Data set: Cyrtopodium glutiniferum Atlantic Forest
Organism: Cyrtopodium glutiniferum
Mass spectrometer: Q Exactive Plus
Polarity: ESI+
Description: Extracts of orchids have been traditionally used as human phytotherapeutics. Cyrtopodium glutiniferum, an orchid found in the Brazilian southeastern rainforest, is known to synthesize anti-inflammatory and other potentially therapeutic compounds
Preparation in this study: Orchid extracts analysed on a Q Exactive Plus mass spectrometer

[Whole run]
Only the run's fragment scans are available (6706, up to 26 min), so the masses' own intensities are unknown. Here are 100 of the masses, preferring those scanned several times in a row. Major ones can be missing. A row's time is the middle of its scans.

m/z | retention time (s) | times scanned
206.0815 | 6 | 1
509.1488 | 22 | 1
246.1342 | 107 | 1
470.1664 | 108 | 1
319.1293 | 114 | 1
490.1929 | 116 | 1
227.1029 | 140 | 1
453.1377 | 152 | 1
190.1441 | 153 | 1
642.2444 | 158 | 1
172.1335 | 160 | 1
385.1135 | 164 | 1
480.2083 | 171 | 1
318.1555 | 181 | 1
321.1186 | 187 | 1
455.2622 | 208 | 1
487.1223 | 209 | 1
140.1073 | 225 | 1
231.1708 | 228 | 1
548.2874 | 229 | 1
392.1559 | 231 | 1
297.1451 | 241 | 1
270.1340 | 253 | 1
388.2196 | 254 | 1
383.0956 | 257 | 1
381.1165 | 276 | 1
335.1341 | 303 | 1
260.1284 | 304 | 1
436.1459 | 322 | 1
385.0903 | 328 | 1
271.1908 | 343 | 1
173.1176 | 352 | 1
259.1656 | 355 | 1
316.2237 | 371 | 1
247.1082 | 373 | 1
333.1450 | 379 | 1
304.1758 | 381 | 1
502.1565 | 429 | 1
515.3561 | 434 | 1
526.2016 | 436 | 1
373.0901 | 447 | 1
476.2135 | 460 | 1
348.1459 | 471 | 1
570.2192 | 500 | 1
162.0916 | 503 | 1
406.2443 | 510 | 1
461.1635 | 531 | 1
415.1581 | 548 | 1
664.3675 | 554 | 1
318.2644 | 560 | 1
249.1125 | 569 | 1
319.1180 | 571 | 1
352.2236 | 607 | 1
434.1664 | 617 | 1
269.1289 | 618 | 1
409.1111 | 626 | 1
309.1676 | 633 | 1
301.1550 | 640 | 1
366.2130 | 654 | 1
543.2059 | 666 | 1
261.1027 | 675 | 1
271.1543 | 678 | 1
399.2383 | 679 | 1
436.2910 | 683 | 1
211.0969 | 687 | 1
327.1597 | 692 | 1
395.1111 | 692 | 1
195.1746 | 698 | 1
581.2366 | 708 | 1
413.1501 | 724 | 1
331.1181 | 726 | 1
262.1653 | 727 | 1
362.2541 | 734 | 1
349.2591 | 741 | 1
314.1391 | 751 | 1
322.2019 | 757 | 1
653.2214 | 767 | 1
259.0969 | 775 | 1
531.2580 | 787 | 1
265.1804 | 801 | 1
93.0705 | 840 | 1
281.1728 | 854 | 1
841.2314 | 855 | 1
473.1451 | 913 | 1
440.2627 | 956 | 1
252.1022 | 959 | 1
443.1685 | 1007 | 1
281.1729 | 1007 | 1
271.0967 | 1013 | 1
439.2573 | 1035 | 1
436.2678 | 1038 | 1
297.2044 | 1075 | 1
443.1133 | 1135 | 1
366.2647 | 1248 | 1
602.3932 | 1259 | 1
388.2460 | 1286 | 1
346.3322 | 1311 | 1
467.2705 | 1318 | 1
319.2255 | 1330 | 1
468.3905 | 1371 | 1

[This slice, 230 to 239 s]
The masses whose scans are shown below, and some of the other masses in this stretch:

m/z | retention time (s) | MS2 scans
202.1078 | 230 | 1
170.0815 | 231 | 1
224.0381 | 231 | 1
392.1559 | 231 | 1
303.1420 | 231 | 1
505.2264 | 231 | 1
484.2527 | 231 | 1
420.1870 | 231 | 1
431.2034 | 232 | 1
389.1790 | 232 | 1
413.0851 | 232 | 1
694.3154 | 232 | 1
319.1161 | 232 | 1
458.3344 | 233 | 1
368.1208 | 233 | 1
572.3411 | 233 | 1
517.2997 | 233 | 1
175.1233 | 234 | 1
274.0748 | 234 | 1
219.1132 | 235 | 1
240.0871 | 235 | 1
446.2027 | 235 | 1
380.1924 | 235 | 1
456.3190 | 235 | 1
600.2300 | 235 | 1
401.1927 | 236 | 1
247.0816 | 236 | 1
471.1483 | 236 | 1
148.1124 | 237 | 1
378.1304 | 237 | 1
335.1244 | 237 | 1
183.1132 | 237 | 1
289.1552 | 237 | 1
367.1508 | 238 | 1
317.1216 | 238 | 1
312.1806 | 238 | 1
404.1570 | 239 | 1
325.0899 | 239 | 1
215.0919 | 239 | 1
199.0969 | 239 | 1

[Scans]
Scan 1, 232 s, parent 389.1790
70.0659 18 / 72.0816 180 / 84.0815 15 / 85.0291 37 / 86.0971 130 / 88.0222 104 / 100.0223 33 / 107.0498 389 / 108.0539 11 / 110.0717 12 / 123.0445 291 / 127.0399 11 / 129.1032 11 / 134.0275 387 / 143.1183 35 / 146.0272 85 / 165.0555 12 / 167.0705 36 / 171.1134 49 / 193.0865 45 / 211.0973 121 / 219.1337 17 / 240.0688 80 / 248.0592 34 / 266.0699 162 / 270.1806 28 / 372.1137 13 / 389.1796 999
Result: By mass alone: 171.1134 C8H15N2O2+, 143.1183 C7H15N2O+, 123.0445 C7H7O2+, 107.0498 C7H7O+, 86.0971 C5H12N+, 85.0291 C4H5O2+, 72.0816 C4H10N+. Often a marker: 86.0971 (leucine or isoleucine immonium); isomers are possible. No confident formula. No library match.

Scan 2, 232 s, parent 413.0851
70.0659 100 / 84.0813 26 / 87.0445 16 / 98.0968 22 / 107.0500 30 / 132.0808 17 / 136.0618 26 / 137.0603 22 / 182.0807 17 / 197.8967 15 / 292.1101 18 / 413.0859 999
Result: By mass alone: 107.0500 C7H7O+, 98.0968 C6H12N+, 87.0445 C4H7O2+, 84.0813 C5H10N+, 70.0659 C4H8N+. Often a marker: 84.0813 (lysine or pipecolate immonium), 70.0659 (proline immonium); isomers are possible. No confident formula. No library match.

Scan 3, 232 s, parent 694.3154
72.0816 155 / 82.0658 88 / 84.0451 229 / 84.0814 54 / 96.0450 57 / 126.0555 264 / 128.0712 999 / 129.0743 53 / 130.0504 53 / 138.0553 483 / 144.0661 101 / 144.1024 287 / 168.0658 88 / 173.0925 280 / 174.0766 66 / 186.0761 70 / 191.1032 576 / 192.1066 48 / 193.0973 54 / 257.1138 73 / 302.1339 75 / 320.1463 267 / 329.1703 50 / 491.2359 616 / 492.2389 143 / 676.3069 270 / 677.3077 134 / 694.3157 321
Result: Precursor loses H2O to 676.3069, C8H13NO5 to 491.2359. Ranked ion formulas (unconfirmed): C35H42F2N7O6+, score 0.70; C28H48N5O15+, score 0.29. If right, neutral C35H41F2N7O6, [M+H]+. If C35H42F2N7O6+: fragment formulas: 676.3069 C35H40F2N7O5+, 320.1463 C21H19FNO+, 257.1138 C11H17N2O5+, 193.0973 C10H13N2O2+, 191.1032 C7H15N2O4+, 174.0766 C7H12NO4+, 173.0925 C7H13N2O3+, 144.1024 C7H14NO2+, 144.0661 C6H10NO3+, 138.0553 C7H8NO2+, 130.0504 C5H8NO3+, 128.0712 C6H10NO2+, 126.0555 C6H8NO2+, 96.0450 C5H6NO+, 84.0814 C5H10N+, 84.0451 C4H6NO+, 82.0658 C5H8N+, 72.0816 C4H10N+. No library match.

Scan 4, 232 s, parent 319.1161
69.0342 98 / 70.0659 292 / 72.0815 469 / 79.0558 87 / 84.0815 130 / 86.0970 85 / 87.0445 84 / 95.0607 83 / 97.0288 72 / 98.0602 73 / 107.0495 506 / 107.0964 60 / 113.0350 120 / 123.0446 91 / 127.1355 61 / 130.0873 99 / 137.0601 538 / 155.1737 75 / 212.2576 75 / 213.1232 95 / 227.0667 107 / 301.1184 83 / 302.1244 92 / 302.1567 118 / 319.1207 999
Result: By mass alone: 130.0873 C6H12NO2+, 123.0446 C7H7O2+, 113.0350 C4H5N2O2+, 107.0495 C7H7O+, 98.0602 C5H8NO+, 97.0288 C5H5O2+, 95.0607 C5H7N2+, 87.0445 C4H7O2+, 86.0970 C5H12N+, 84.0815 C5H10N+, 72.0815 C4H10N+, 70.0659 C4H8N+, 69.0342 C4H5O+. Often a marker: 86.0970 (leucine or isoleucine immonium), 84.0815 (lysine or pipecolate immonium), 70.0659 (proline immonium); isomers are possible. No confident formula. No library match.

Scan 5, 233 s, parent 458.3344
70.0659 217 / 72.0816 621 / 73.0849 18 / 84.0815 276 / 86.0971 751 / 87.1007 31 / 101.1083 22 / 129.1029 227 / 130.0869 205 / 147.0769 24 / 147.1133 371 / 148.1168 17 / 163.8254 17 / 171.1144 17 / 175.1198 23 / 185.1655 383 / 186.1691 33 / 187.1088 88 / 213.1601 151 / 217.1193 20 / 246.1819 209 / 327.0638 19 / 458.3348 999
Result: Composition C22H44N5O5+; not identified further. Confidence 0.93. Class: Polypeptides. This scan alone may not settle the call.
Assigned peaks: 458.3348: C22H44N5O5+ (precursor); 246.1819: C11H24N3O3+; 213.1601: C11H21N2O2+; 187.1088: C8H15N2O3+; 185.1655: C10H21N2O+; 147.1133: C6H15N2O2+; 130.0869: C6H12NO2+; 129.1029: C6H13N2O+; 86.0971: C5H12N+; 84.0815: C5H10N+; 72.0816: C4H10N+; 70.0659: C4H8N+

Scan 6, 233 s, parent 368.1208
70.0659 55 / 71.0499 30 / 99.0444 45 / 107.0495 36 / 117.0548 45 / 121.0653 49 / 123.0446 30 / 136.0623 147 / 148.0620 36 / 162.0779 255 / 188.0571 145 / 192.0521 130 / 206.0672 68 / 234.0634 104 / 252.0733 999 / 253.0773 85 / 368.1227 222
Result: Likely formula C14H17N5O7 ([M+H]+, ion C14H18N5O7+). Confidence 0.98. Class: Purine nucleosides.
Assigned peaks: 368.1227: C14H18N5O7+ (precursor); 252.0733: C9H10N5O4+ (loss of C5H8O3); 234.0634: C9H8N5O3+ (loss of C5H10O4); 206.0672: C7H12NO6+ (loss of C7H6N4O); 188.0571: C8H6N5O+ (loss of C6H12O6); 136.0623: C5H6N5+; 121.0653: C8H9O+; 117.0548: C5H9O3+; 99.0444: C5H7O2+; 70.0659: C4H8N+
Ranked candidates for C14H17N5O7 [M+H]+: O=C(O)CC(Nc1ncnc2c1ncn2C1CC(O)C(CO)O1)C(=O)O (in silico): 21%; something else: 79%

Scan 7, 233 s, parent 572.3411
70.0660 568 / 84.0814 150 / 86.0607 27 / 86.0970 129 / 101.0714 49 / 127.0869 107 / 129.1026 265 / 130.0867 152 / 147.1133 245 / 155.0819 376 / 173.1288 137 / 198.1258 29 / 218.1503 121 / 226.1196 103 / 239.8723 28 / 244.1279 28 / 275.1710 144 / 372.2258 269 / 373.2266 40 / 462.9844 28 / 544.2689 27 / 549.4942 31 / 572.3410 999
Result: Tentative composition C25H46N7O8+. Confidence 0.51.
Assigned peaks: 572.3410: C25H46N7O8+ (precursor); 372.2258: C16H30N5O5+; 226.1196: C10H16N3O3+; 218.1503: C9H20N3O3+; 173.1288: C8H17N2O2+; 155.0819: C7H11N2O2+; 147.1133: C6H15N2O2+; 130.0867: C6H12NO2+; 129.1026: C6H13N2O+; 127.0869: C6H11N2O+; 101.0714: C4H9N2O+; 86.0970: C5H12N+; 86.0607: C4H8NO+; 84.0814: C5H10N+; 70.0660: C4H8N+

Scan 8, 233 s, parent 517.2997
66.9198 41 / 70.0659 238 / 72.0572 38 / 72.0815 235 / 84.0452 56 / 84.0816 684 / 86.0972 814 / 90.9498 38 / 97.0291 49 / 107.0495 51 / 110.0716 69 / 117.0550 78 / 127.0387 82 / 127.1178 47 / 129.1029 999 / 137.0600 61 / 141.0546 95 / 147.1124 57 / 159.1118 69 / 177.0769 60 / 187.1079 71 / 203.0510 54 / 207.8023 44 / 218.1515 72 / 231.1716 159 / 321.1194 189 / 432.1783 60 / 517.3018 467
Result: By mass alone: 129.1029 C6H13N2O+, 117.0550 C5H9O3+, 110.0716 C5H8N3+, 107.0495 C7H7O+, 86.0972 C5H12N+, 84.0816 C5H10N+, 84.0452 C4H6NO+, 72.0815 C4H10N+, 70.0659 C4H8N+. Often a marker: 86.0972 (leucine or isoleucine immonium), 84.0816 (lysine or pipecolate immonium), 70.0659 (proline immonium); isomers are possible. No confident formula. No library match.

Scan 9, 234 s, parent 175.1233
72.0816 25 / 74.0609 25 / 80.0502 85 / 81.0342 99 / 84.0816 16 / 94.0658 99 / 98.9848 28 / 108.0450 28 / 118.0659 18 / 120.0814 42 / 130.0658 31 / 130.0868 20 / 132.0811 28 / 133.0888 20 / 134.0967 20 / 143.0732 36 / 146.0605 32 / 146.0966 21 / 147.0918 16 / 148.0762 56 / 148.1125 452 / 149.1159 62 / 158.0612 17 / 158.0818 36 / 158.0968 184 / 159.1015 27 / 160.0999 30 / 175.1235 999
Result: Likely formula C11H14N2 ([M+H]+, ion C11H15N2+). Confidence 0.77.
Assigned peaks: 175.1235: C11H15N2+ (precursor); 158.0968: C11H12N+ (loss of NH3); 148.1125: C10H14N+ (loss of HCN); 146.0966: C10H12N+ (loss of CH3N); 134.0967: C9H12N+ (loss of C2H3N); 132.0811: C9H10N+ (loss of C2H5N); 130.0658: C9H8N+ (loss of C2H7N); 120.0814: C8H10N+ (loss of C3H5N); 94.0658: C6H8N+ (loss of C5H7N); 80.0502: C5H6N+ (loss of C6H9N); 72.0816: C4H10N+ (loss of C7H5N)

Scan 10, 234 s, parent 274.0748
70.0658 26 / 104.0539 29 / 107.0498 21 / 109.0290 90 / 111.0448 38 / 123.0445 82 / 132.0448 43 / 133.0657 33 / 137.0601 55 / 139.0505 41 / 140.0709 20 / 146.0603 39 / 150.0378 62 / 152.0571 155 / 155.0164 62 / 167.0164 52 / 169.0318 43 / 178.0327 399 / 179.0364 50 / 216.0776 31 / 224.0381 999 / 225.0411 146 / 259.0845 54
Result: Tentative composition C11H16NO5S+. Confidence 0.61.
Assigned peaks: 224.0381: C10H10NO3S+; 178.0327: C9H8NOS+; 169.0318: C8H9O2S+ (loss of C3H7NO3); 167.0164: C8H7O2S+ (loss of C3H9NO3); 155.0164: C7H7O2S+ (loss of C4H9NO3); 152.0571: C4H10NO5+ (loss of C7H6S); 150.0378: C8H8NS+ (loss of C3H8O5); 137.0601: C8H9O2+ (loss of C3H7NO3S); 132.0448: C8H6NO+; 123.0445: C7H7O2+ (loss of C4H9NO3S); 109.0290: C6H5O2+ (loss of C5H11NO3S)

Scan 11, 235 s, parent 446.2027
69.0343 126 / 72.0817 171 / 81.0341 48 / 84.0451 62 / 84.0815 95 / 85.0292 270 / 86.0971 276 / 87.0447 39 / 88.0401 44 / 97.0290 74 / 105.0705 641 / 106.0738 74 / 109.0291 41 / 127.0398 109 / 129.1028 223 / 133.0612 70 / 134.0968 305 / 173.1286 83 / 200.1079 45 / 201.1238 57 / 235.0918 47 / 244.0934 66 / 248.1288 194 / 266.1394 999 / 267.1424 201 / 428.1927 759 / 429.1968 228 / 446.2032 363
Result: Likely formula C20H31NO10 ([M+H]+, ion C20H32NO10+). Confidence 0.99. Class: Organooxygen compounds.
Assigned peaks: 446.2032: C20H32NO10+ (precursor); 428.1927: C20H30NO9+ (loss of H2O); 266.1394: C14H20NO4+ (loss of C6H12O6); 248.1288: C14H18NO3+ (loss of C6H14O7); 200.1079: C13H14NO+; 134.0968: C9H12N+; 127.0398: C6H7O3+; 109.0291: C6H5O2+; 105.0705: C8H9+; 97.0290: C5H5O2+; 88.0401: C3H6NO2+; 86.0971: C5H12N+; 85.0292: C4H5O2+; 84.0815: C5H10N+; 84.0451: C4H6NO+; 81.0341: C5H5O+; 72.0817: C4H10N+; 69.0343: C4H5O+

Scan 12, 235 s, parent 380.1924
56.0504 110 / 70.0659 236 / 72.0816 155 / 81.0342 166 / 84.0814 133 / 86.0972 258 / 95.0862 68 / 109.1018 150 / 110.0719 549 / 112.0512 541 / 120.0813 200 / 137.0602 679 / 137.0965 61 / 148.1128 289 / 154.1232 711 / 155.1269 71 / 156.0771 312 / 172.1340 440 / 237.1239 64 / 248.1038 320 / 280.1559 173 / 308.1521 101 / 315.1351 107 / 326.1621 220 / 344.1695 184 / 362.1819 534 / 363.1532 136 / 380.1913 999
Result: Tentative composition C16H30NO9+. Confidence 0.65.
Assigned peaks: 380.1913: C16H30NO9+ (precursor); 362.1819: C16H28NO8+ (loss of H2O); 326.1621: C16H24NO6+ (loss of 3 H2O); 280.1559: C15H22NO4+; 172.1340: C9H18NO2+; 154.1232: C9H16NO+; 148.1128: C10H14N+; 137.0965: C9H13O+; 137.0602: C8H9O2+; 120.0813: C8H10N+; 109.1018: C8H13+; 95.0862: C7H11+; 86.0972: C5H12N+; 84.0814: C5H10N+; 81.0342: C5H5O+; 72.0816: C4H10N+; 70.0659: C4H8N+; 56.0504: C3H6N+

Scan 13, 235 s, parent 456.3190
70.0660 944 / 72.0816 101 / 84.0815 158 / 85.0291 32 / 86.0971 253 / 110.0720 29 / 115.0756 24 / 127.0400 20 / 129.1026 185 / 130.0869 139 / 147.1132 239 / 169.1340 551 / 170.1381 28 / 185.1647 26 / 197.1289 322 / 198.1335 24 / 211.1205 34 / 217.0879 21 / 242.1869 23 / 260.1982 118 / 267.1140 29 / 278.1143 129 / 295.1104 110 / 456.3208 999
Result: Likely formula C22H41N5O5 ([M+H]+, ion C22H42N5O5+). Confidence 0.99. Class: Polypeptides.
Assigned peaks: 456.3208: C22H42N5O5+ (precursor); 260.1982: C12H26N3O3+ (loss of C10H16N2O2); 197.1289: C10H17N2O2+; 169.1340: C9H17N2O+; 147.1132: C6H15N2O2+; 130.0869: C6H12NO2+; 129.1026: C6H13N2O+; 86.0971: C5H12N+; 84.0815: C5H10N+; 72.0816: C4H10N+; 70.0660: C4H8N+
Ranked candidates for C22H41N5O5 [M+H]+: CC(C)CC(NC(=O)C(NC(=O)C1CCCN1)C(C)C)C(=O)NC(CCCCN)C(=O)O (in silico): 6%; CCC(C)C(NC(=O)C(NC(=O)C1CCCN1)C(C)C)C(=O)NC(CCCCN)C(=O)O (in silico): 4%; something else: 90%

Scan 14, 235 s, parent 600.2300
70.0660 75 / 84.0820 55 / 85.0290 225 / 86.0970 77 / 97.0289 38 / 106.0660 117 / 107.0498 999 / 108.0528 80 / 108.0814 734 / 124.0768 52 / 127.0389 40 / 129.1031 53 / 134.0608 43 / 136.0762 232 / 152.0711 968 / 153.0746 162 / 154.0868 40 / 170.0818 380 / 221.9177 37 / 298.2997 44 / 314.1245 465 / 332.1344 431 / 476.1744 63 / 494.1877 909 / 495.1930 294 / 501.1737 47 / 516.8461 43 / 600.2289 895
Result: Tentative composition C27H38NO14+. Confidence 0.76.
Assigned peaks: 600.2289: C27H38NO14+ (precursor); 314.1245: C14H20NO7+; 170.0818: C8H12NO3+; 154.0868: C8H12NO2+; 152.0711: C8H10NO2+; 136.0762: C8H10NO+; 134.0608: C8H8NO+; 124.0768: C7H10NO+; 108.0814: C7H10N+; 107.0498: C7H7O+; 106.0660: C7H8N+; 86.0970: C5H12N+; 85.0290: C4H5O2+; 84.0820: C5H10N+; 70.0660: C4H8N+

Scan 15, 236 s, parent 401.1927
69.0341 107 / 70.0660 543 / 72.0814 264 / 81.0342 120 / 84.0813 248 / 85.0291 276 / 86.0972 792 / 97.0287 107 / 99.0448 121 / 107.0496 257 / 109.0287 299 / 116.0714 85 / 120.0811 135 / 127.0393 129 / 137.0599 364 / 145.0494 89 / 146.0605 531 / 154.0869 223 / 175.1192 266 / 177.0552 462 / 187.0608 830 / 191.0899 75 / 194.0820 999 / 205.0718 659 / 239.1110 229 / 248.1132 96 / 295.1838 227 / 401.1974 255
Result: Ranked ion formulas (unconfirmed): C18H29N2O8+, score 0.53. If C18H29N2O8+: fragment formulas: 248.1132 C10H18NO6+, 205.0718 C8H13O6+, 194.0820 C10H12NO3+, 187.0608 C8H11O5+, 177.0552 C10H9O3+, 154.0869 C8H12NO2+, 146.0605 C9H8NO+, 145.0494 C6H9O4+, 137.0599 C8H9O2+, 127.0393 C6H7O3+, 120.0811 C8H10N+, 116.0714 C5H10NO2+, 109.0287 C6H5O2+, 107.0496 C7H7O+, 99.0448 C5H7O2+, 97.0287 C5H5O2+, 86.0972 C5H12N+, 85.0291 C4H5O2+, 84.0813 C5H10N+, 81.0342 C5H5O+, 72.0814 C4H10N+, 70.0660 C4H8N+, 69.0341 C4H5O+. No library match.

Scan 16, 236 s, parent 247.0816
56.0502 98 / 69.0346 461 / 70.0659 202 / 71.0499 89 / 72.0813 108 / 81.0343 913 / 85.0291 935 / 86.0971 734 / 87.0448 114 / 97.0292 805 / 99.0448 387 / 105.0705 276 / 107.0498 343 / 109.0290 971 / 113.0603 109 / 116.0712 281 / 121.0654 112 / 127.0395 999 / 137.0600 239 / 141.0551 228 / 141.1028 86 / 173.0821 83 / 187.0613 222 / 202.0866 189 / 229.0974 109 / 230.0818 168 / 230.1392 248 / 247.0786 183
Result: Precursor loses C2H4O2 to 187.0613, C6H10O5 to 85.0291. By mass alone: 173.0821 C8H13O4+, 141.0551 C7H9O3+, 127.0395 C6H7O3+, 116.0712 C5H10NO2+, 113.0603 C6H9O2+, 109.0290 C6H5O2+, 107.0498 C7H7O+, 99.0448 C5H7O2+, 97.0292 C5H5O2+, 87.0448 C4H7O2+, 85.0291 C4H5O2+, 81.0343 C5H5O+, 72.0813 C4H10N+, 71.0499 C4H7O+, 70.0659 C4H8N+, 56.0502 C3H6N+. Often a marker: 70.0659 (proline immonium); isomers are possible. No confident formula. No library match.

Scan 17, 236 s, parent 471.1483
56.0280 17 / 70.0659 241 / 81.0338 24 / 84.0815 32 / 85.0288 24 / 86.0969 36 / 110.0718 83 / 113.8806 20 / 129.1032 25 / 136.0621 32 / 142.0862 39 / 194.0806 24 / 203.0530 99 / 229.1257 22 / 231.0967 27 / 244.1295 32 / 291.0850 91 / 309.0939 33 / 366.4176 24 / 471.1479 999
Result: Precursor loses C6H12O6 to 291.0850. By mass alone: 136.0621 C5H6N5+, 129.1032 C6H13N2O+, 110.0718 C5H8N3+, 86.0969 C5H12N+, 85.0288 C4H5O2+, 84.0815 C5H10N+, 81.0338 C5H5O+, 70.0659 C4H8N+. Often a marker: 110.0718 (histidine immonium), 70.0659 (proline immonium); isomers are possible. Ranked ion formulas (unconfirmed): C17H23N6O10+, score 0.16. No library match.

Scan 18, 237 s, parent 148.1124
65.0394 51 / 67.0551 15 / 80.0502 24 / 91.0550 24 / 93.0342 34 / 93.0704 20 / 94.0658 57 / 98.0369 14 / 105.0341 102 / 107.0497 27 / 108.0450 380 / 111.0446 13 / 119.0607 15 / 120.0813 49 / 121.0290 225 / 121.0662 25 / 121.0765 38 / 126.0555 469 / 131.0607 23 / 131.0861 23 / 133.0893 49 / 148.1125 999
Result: Tentative composition C10H14N+. Much of the strong signal is not assigned to this ion.

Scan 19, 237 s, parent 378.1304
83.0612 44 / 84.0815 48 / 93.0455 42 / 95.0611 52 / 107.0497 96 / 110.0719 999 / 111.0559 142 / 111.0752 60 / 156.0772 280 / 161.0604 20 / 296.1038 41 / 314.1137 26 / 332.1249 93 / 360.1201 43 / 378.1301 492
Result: Likely formula C17H19N3O7 ([M+H]+, ion C17H20N3O7+). Confidence 1.00. Class: Carboxylic acids and derivatives.
Assigned peaks: 378.1301: C17H20N3O7+ (precursor); 360.1201: C17H18N3O6+ (loss of H2O); 332.1249: C16H18N3O5+ (loss of CH2O2); 296.1038: C16H14N3O3+; 156.0772: C6H10N3O2+; 111.0559: C5H7N2O+; 110.0719: C5H8N3+; 107.0497: C7H7O+; 95.0611: C5H7N2+; 93.0455: C5H5N2+; 84.0815: C5H10N+; 83.0612: C4H7N2+
Ranked candidates for C17H19N3O7 [M+H]+: O=C(CC(O)(Cc1ccc(O)cc1)C(=O)O)NC(Cc1cnc[nH]1)C(=O)O (in silico): 6%; O=C(O)CC(O)(Cc1ccc(O)cc1)C(=O)NC(Cc1cnc[nH]1)C(=O)O (in silico): 4%; something else: 90%

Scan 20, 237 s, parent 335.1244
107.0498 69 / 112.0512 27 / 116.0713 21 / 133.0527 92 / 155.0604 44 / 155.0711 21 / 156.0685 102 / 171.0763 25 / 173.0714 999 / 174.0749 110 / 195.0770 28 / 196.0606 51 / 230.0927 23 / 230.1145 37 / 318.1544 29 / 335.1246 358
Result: [M+H]+ of C16H18N2O6; a weak lead is OCC1OC(ON=Cc2ccnc3ccccc23)C(O)C(O)C1O or something close to it. Confidence 0.50.
Assigned peaks: 335.1246: C16H19N2O6+ (precursor); 196.0606: C9H10NO4+ (loss of C7H9NO2); 173.0714: C10H9N2O+ (loss of C6H10O5); 156.0685: C10H8N2+•; 155.0604: C10H7N2+ (loss of C6H12O6); 107.0498: C7H7O+
Ranked candidates for C16H18N2O6 [M+H]+: OCC1OC(ON=Cc2ccnc3ccccc23)C(O)C(O)C1O: 28%; OCC1OC(ON=Cc2ccc3ccccc3n2)C(O)C(O)C1O: 5%; something else: 67%

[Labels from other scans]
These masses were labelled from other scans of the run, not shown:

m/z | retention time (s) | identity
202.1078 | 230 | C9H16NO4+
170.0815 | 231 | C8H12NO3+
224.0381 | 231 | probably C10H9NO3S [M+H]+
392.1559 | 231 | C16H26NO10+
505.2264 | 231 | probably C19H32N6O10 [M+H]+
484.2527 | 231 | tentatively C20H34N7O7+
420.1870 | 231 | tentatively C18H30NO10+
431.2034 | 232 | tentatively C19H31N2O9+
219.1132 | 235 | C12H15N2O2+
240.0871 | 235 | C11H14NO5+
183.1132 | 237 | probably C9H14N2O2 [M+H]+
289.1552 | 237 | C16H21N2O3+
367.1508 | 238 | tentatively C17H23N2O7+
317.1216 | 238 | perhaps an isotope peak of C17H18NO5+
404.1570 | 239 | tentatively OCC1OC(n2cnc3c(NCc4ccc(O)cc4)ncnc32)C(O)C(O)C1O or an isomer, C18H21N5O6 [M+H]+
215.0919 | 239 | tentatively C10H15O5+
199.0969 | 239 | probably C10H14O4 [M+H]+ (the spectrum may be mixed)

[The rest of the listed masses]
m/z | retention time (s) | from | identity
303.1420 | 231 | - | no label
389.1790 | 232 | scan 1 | no label
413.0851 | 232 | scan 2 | no label
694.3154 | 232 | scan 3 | no label
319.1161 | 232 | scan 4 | no label
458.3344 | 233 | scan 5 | probably C22H44N5O5+
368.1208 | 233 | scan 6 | probably C14H17N5O7 [M+H]+
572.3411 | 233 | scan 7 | tentatively C25H46N7O8+
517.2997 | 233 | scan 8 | no label
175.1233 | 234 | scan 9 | probably C11H14N2 [M+H]+
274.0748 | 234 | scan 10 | tentatively C11H16NO5S+
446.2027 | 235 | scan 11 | probably C20H31NO10 [M+H]+
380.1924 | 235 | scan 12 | tentatively C16H30NO9+
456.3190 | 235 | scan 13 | probably C22H41N5O5 [M+H]+
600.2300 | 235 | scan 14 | tentatively C27H38NO14+
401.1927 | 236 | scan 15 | no label
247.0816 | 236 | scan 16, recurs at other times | no label (perhaps background, or a peak's tail)
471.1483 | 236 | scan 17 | no label
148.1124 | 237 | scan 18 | tentatively C10H14N+ (the spectrum may be mixed)
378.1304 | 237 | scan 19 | probably C17H19N3O7 [M+H]+
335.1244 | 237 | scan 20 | tentatively OCC1OC(ON=Cc2ccnc3ccccc23)C(O)C(O)C1O or an isomer, C16H18N2O6 [M+H]+
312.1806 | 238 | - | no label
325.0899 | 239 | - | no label